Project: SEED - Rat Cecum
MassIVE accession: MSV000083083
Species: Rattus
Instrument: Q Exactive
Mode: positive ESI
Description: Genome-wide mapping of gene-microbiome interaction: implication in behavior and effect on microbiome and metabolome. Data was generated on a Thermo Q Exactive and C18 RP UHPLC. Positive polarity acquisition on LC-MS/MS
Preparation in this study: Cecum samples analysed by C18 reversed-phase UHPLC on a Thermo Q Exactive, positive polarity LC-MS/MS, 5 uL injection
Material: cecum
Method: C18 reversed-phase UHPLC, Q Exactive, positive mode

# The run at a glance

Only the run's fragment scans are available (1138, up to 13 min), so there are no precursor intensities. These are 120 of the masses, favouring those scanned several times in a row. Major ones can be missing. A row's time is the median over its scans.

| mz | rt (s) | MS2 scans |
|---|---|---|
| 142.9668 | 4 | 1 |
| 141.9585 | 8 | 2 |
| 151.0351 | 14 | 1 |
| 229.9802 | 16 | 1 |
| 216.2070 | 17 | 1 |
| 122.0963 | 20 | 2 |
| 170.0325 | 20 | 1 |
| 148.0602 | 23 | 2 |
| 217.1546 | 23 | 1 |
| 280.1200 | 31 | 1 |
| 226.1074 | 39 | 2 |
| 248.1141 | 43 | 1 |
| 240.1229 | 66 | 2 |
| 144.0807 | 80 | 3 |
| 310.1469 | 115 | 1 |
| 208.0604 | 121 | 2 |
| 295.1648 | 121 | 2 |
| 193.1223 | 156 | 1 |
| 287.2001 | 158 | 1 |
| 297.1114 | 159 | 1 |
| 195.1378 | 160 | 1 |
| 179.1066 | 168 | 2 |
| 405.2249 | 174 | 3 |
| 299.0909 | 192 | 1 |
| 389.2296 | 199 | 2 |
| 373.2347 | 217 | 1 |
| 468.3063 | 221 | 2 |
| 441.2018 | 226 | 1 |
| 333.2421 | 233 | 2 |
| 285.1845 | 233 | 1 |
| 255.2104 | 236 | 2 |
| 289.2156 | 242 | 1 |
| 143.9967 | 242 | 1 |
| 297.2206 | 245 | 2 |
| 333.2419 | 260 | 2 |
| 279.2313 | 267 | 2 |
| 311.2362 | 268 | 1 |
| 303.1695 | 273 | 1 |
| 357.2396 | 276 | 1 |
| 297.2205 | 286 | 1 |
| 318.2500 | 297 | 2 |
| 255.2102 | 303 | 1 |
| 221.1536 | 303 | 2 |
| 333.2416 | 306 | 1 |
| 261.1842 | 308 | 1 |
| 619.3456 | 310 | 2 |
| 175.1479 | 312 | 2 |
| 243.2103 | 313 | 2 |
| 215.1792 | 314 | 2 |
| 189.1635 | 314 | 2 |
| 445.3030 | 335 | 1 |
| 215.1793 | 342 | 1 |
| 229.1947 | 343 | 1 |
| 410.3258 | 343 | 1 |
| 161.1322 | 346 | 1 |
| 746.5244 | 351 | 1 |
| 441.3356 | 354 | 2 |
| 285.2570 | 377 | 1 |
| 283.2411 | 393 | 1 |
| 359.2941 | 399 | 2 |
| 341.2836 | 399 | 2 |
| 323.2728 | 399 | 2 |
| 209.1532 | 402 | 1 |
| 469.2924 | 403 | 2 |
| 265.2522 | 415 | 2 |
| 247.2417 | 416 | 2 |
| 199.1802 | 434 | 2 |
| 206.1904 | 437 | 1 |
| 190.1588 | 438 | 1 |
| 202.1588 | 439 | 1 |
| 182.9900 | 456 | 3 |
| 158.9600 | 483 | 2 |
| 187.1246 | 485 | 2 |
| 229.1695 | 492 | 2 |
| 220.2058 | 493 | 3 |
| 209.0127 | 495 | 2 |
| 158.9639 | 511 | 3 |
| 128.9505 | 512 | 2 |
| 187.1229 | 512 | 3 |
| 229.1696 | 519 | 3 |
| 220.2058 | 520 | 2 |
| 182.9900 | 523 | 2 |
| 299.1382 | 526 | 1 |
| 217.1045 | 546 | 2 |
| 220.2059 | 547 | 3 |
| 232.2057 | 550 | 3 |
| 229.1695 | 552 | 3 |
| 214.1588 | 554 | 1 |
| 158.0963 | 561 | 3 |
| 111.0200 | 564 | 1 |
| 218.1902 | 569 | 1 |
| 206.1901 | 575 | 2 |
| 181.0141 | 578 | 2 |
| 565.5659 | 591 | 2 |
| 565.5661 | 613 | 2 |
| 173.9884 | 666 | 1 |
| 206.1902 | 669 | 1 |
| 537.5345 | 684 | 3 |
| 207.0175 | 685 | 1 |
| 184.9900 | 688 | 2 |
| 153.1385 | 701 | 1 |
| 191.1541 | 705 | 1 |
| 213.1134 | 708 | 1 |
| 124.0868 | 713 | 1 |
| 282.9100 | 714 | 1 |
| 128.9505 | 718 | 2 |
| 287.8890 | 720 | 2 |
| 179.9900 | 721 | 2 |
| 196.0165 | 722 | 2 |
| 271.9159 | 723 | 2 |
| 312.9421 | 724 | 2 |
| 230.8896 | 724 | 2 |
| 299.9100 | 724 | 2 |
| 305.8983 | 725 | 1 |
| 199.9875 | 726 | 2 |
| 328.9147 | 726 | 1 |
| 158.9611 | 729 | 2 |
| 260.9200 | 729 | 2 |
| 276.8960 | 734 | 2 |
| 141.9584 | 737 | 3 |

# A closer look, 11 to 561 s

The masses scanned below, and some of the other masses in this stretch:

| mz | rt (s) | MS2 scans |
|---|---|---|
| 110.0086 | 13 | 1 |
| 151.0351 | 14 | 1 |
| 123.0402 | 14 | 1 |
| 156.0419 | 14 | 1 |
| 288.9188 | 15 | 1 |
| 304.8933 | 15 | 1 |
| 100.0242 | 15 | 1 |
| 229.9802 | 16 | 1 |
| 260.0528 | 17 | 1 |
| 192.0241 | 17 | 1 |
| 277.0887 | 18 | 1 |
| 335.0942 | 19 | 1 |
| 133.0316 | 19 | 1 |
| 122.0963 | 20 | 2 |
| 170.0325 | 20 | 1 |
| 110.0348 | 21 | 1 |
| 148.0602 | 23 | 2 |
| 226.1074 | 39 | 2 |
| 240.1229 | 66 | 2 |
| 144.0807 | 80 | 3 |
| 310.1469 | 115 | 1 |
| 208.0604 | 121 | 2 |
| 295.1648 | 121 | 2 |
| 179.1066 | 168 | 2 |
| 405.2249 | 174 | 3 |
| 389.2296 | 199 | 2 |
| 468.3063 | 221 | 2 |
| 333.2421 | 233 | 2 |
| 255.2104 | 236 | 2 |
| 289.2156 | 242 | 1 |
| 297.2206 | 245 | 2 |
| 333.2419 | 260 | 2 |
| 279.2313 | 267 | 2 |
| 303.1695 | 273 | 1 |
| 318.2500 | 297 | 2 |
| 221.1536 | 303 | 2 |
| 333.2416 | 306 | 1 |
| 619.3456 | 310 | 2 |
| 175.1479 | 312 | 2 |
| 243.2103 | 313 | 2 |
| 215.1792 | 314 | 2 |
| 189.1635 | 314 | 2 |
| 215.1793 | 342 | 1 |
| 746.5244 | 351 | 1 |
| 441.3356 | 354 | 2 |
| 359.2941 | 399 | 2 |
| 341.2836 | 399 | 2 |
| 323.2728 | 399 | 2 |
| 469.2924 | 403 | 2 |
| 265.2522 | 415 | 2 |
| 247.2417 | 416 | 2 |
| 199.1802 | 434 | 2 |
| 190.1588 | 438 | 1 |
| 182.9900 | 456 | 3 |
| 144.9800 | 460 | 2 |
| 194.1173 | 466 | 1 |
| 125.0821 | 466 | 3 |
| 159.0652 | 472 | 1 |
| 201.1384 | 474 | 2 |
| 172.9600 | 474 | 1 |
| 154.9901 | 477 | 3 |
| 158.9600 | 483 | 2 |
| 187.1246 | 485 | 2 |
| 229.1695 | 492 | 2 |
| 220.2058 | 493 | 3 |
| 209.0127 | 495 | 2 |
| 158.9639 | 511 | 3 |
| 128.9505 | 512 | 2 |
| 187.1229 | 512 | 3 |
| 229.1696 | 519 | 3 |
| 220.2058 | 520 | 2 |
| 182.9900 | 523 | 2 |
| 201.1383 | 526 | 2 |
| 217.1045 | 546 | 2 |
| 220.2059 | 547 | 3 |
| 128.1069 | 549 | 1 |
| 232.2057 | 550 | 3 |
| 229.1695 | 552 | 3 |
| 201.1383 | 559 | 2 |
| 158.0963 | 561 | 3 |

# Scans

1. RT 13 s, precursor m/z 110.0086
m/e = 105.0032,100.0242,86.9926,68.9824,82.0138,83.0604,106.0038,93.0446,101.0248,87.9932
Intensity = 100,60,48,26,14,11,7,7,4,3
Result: Probably not a sample metabolite as such: magnesium adduct ion, MgC3H4NO2+. Confidence 0.96.

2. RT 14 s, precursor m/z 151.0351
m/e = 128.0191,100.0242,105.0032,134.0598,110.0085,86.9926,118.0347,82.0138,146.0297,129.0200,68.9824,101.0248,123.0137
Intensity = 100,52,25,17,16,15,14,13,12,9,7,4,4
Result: Probably not a sample metabolite as such: magnesium adduct ion, MgC5H7N2O2+. Confidence 0.79.

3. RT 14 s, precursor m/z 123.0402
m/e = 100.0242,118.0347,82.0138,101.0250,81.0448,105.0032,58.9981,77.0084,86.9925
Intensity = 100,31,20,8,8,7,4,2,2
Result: Probably not a sample metabolite as such: magnesium adduct ion, MgC4H7N2O+. Confidence 0.89.

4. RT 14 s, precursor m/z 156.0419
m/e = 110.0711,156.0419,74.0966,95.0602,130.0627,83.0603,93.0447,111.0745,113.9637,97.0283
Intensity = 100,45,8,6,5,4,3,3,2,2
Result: Likely inorganic or metal-containing ion. A better scan would help confirm this. Confidence 0.78.

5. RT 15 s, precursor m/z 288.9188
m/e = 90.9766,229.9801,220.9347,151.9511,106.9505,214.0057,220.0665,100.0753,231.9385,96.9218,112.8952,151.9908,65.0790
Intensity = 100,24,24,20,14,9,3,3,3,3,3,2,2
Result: Likely inorganic or metal-containing ion. Confidence 0.80.

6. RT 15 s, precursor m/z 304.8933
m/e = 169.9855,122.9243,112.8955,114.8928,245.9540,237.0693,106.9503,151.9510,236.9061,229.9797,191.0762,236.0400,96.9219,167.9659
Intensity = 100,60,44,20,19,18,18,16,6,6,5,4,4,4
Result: Likely inorganic or metal-containing ion. Confidence 0.80.

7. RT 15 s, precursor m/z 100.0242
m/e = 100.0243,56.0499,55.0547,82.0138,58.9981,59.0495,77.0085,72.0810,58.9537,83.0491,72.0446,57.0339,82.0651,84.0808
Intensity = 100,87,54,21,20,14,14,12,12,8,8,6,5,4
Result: Probably not a sample metabolite as such: magnesium adduct ion, MgC2H6NO2+. Confidence 0.58.

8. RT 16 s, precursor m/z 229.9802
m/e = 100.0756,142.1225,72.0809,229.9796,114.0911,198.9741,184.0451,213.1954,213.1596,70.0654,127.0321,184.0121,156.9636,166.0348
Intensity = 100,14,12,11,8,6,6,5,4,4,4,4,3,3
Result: Unassigned.

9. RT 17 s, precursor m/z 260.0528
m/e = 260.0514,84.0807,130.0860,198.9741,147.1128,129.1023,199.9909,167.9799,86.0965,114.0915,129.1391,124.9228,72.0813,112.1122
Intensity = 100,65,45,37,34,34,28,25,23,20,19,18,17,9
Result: Tentative composition C11H11NNaO5+. Another ion of the same compound would help confirm this.

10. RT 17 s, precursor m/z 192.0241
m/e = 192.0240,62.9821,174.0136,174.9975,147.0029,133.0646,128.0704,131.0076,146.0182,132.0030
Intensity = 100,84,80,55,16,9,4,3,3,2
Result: Neutral losses: NH3 to 174.9975, H2O to 174.0136, CH3NO to 147.0029, C5H7NO3 to 62.9821.

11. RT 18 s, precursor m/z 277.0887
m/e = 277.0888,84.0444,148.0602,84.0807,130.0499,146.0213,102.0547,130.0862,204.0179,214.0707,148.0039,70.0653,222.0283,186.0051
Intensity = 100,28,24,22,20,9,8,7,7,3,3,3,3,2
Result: Low-mass fragments fit 148.0602 C5H10NO4+, 130.0862 C6H12NO2+, 102.0547 C4H8NO2+, 84.0807 C5H10N+, 70.0653 C4H8N+. Often a marker: 84.0807 (lysine or pipecolate immonium); isomers are possible.

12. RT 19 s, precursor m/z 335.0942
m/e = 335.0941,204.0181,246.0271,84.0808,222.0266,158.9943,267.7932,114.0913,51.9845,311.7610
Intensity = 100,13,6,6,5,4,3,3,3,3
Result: Low-mass fragments fit 114.0913 C6H12NO+, 84.0808 C5H10N+. Often a marker: 84.0808 (lysine or pipecolate immonium); isomers are possible.

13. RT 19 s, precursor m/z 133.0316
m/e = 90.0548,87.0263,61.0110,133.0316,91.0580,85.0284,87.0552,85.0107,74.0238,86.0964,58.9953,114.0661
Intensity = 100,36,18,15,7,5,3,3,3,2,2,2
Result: Composition C5H9O2S+; not identified further.

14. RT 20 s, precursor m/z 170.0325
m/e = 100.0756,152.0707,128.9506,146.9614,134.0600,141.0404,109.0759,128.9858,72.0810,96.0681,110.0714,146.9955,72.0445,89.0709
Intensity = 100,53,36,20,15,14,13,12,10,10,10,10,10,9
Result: Likely inorganic or metal-containing ion. A better scan would help confirm this. Confidence 0.78.

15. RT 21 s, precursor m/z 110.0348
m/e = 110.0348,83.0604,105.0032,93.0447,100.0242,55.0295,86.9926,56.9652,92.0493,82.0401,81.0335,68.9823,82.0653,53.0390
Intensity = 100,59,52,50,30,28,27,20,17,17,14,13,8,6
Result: Tentative composition C4H4N3O+. This spectrum alone may not be enough to confirm it.

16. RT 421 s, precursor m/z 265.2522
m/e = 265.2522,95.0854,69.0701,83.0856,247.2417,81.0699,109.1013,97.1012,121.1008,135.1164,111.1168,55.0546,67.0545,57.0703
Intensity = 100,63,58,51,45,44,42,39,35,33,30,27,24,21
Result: C18H34O2, seen as [M+H-H2O]+: FA 18:1. Compound class: fatty acid.
Peak formulas, by exact mass:
- 55.0546 C4H7+
- 57.0703 C4H9+
- 67.0545 C5H7+ (loss of C13H26O)
- 69.0701 C5H9+ (loss of C13H24O)
- 81.0699 C6H9+ (loss of C12H24O)
- 83.0856 C6H11+ (loss of C12H22O)
- 95.0854 C7H11+ (loss of C11H22O)
- 97.1012 C7H13+ (loss of C11H20O)
- 109.1013 C8H13+ (loss of C10H20O)
- 111.1168 C8H15+ (loss of C10H18O)
- 121.1008 C9H13+ (loss of C9H20O)
- 135.1164 C10H15+ (loss of C8H18O)
- 247.2417 C18H31+ (loss of H2O)
- 265.2522 precursor

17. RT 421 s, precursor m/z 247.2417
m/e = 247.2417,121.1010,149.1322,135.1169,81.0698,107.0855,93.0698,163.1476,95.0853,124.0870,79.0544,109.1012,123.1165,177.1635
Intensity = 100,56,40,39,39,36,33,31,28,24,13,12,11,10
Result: Comes out with scan 16, and the two masses fit one molecule, C18H34O2, as [M+H-H2O]+ there and [M+H-2H2O]+ here. The ion is then C18H31+.
Peak formulas, by exact mass:
- 79.0544 C6H7+ (loss of C12H24)
- 81.0698 C6H9+ (loss of C12H22)
- 93.0698 C7H9+ (loss of C11H22)
- 95.0853 C7H11+ (loss of C11H20)
- 107.0855 C8H11+ (loss of C10H20)
- 109.1012 C8H13+ (loss of C10H18)
- 121.1010 C9H13+ (loss of C9H18)
- 123.1165 C9H15+ (loss of C9H16)
- 135.1169 C10H15+ (loss of C8H16)
- 149.1322 C11H17+ (loss of C7H14)
- 163.1476 C12H19+ (loss of C6H12)
- 177.1635 C13H21+ (loss of C5H10)
- 247.2417 precursor

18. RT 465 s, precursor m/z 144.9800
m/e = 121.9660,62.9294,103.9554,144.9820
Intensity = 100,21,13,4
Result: Likely inorganic or metal-containing ion. A better scan would help confirm this. Confidence 0.78.

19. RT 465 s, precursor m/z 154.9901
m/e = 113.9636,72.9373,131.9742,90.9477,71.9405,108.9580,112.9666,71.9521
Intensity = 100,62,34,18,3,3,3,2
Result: Likely inorganic or metal-containing ion. Confidence 0.80.

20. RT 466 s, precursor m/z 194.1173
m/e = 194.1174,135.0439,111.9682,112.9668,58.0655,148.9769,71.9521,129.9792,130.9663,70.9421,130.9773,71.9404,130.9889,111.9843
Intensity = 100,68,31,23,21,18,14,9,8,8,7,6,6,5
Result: C11H16NO2+; most likely C11H16NO2 as [M]+. No structure assigned.

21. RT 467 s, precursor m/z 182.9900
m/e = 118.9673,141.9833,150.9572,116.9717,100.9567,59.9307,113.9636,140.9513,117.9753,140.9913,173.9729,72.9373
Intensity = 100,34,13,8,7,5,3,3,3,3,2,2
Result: Likely inorganic or metal-containing ion. Confidence 0.80.

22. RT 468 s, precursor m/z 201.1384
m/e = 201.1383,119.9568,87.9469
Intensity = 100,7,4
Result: Tentative composition C13H17N2+. A better scan would help confirm this.

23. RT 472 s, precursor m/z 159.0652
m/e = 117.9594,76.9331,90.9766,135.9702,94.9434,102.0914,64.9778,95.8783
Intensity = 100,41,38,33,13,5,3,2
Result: Likely inorganic or metal-containing ion. Confidence 0.80.

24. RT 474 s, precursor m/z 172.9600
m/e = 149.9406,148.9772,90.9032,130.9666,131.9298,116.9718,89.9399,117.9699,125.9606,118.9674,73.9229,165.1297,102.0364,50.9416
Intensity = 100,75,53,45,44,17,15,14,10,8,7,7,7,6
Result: Likely inorganic or metal-containing ion. A better scan would help confirm this. Confidence 0.78.

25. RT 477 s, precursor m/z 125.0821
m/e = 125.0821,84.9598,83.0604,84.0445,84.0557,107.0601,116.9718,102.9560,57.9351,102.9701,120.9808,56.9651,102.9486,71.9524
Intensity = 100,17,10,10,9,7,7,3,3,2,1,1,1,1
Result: Low-mass fragments fit 84.0557 C3H6N3+, 84.0445 C4H6NO+, 83.0604 C4H7N2+. Often a marker: 84.0445 (glutamate or glutamine fragment); isomers are possible.

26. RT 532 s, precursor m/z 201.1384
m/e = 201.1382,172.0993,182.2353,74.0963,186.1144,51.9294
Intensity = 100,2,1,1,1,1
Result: C13H17N2+; most likely C13H16N2 as [M+H]+. No structure assigned. Confidence 0.90.
Peak formulas, by exact mass:
- 74.0963 C4H12N+ (loss of C9H5N)
- 172.0993 C11H12N2+•
- 186.1144 C12H14N2+•
- 201.1382 precursor
Chance of each structure for C13H16N2 [M+H]+:
- 2-ethyl-1,3-dimethylquinolin-4(1H)-imine, CCc1c(C)c(=N)c2ccccc2n1C (0.05)
- 3,6-dimethyl-2-propylquinoxaline, CCCc1nc2ccc(C)cc2nc1C (0.04)
- 3-ethyl-1,6,8-trimethyl-2,7-naphthyridine, CCc1cc2cc(C)nc(C)c2c(C)n1 (0.04)
- none of these (0.87)

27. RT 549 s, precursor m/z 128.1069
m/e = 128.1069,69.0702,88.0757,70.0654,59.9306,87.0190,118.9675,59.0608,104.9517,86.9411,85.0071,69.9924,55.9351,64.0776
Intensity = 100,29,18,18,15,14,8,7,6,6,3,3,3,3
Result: Composition C7H14NO+; not identified further. Confidence 0.99.
Peak formulas, by exact mass:
- 69.0702 C5H9+ (loss of C2H5NO)
- 70.0654 C4H8N+ (loss of C3H6O)
- 88.0757 C4H10NO+ (loss of C3H4)
- 128.1069 precursor
Chance of each structure for C7H13NO [M+H]+:
- 1-acetylpiperidine, CC(=O)N1CCCCC1 (0.13)
- none of these (0.87)

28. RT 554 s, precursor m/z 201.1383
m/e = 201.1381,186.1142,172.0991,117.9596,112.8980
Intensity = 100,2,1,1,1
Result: C13H17N2+; most likely C13H16N2 as [M+H]+. No structure assigned. Confidence 0.91.
Peak formulas, by exact mass:
- 172.0991 C11H12N2+•
- 186.1142 C12H14N2+•
- 201.1381 precursor

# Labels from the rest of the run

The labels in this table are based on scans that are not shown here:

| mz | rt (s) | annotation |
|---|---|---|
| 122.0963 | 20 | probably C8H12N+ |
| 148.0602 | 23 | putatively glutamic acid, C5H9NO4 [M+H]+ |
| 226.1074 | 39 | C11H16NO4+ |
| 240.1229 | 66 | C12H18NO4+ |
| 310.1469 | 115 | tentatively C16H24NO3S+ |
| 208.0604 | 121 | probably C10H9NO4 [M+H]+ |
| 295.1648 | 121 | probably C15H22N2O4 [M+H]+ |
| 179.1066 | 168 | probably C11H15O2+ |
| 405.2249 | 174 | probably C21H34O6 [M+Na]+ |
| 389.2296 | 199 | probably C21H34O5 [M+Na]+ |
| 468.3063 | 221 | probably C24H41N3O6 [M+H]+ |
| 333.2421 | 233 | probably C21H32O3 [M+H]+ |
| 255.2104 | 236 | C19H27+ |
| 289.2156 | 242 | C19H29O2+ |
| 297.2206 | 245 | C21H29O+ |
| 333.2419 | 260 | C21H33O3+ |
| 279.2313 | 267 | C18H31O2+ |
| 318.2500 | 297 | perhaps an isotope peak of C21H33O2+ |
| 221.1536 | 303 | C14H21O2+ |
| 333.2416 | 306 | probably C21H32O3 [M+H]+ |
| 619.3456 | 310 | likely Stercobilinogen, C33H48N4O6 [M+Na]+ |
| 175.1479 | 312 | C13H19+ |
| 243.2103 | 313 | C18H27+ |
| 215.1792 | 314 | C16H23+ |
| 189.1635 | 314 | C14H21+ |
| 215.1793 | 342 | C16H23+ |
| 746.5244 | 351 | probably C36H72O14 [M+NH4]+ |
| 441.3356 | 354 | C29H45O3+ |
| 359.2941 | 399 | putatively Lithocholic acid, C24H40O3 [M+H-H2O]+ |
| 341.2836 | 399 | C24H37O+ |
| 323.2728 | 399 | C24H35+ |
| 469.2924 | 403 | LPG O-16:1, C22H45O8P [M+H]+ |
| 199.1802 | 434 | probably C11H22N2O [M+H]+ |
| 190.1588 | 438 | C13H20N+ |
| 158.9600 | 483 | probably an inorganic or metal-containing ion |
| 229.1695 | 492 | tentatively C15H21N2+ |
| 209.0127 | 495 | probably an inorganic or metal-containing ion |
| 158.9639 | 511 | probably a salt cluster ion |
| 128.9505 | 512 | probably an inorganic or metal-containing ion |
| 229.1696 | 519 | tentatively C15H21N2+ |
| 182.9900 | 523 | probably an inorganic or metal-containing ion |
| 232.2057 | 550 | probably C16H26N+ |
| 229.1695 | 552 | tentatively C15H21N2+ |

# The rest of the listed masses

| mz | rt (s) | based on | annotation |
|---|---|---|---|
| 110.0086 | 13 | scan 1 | probably a magnesium adduct ion |
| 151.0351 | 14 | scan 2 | probably a magnesium adduct ion |
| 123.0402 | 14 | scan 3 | probably a magnesium adduct ion |
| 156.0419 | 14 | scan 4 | probably an inorganic or metal-containing ion |
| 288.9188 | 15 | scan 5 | probably an inorganic or metal-containing ion |
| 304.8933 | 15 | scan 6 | probably an inorganic or metal-containing ion |
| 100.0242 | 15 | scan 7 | probably a magnesium adduct ion |
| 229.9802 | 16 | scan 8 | unlabelled |
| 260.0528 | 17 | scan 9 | tentatively C11H11NNaO5+ |
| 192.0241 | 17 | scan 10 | unlabelled |
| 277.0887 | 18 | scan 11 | unlabelled |
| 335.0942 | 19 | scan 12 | unlabelled |
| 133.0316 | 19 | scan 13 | probably C5H9O2S+ |
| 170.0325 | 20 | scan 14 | probably an inorganic or metal-containing ion |
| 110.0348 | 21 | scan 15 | tentatively C4H4N3O+ |
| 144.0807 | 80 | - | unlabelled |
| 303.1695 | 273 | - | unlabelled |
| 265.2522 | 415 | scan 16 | putatively FA 18:1, C18H34O2 [M+H-H2O]+ |
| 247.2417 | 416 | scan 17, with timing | probably [M+H-2H2O]+ of the molecule that gives 265.2522 (putatively FA 18:1) |
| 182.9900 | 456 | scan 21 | probably an inorganic or metal-containing ion |
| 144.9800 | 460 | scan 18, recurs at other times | probably an inorganic or metal-containing ion (perhaps background, or a peak's tail) |
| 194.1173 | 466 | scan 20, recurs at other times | probably C11H16NO2 [M]+ (perhaps background, or a peak's tail) |
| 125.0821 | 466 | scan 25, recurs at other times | unlabelled (perhaps background, or a peak's tail) |
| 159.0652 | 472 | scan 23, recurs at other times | probably an inorganic or metal-containing ion (perhaps background, or a peak's tail) |
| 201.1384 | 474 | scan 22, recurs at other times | tentatively C13H17N2+ (perhaps background, or a peak's tail) |
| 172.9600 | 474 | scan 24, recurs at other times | probably an inorganic or metal-containing ion (perhaps background, or a peak's tail) |
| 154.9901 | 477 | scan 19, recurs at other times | probably an inorganic or metal-containing ion (perhaps background, or a peak's tail) |
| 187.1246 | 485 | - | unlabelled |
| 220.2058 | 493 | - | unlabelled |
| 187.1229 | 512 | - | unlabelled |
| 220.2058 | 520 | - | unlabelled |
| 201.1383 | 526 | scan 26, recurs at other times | probably C13H16N2 [M+H]+ (perhaps background, or a peak's tail) |
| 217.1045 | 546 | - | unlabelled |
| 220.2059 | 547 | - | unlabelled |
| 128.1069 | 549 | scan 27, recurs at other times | C7H14NO+ (perhaps background, or a peak's tail) |
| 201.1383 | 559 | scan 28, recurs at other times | probably C13H16N2 [M+H]+ (perhaps background, or a peak's tail) |
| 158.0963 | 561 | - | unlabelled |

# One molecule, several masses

- At 415 s, 2 masses probably come from one molecule, putatively FA 18:1 (C18H34O2): 265.2522 [M+H-H2O]+ and 247.2417 [M+H-2H2O]+.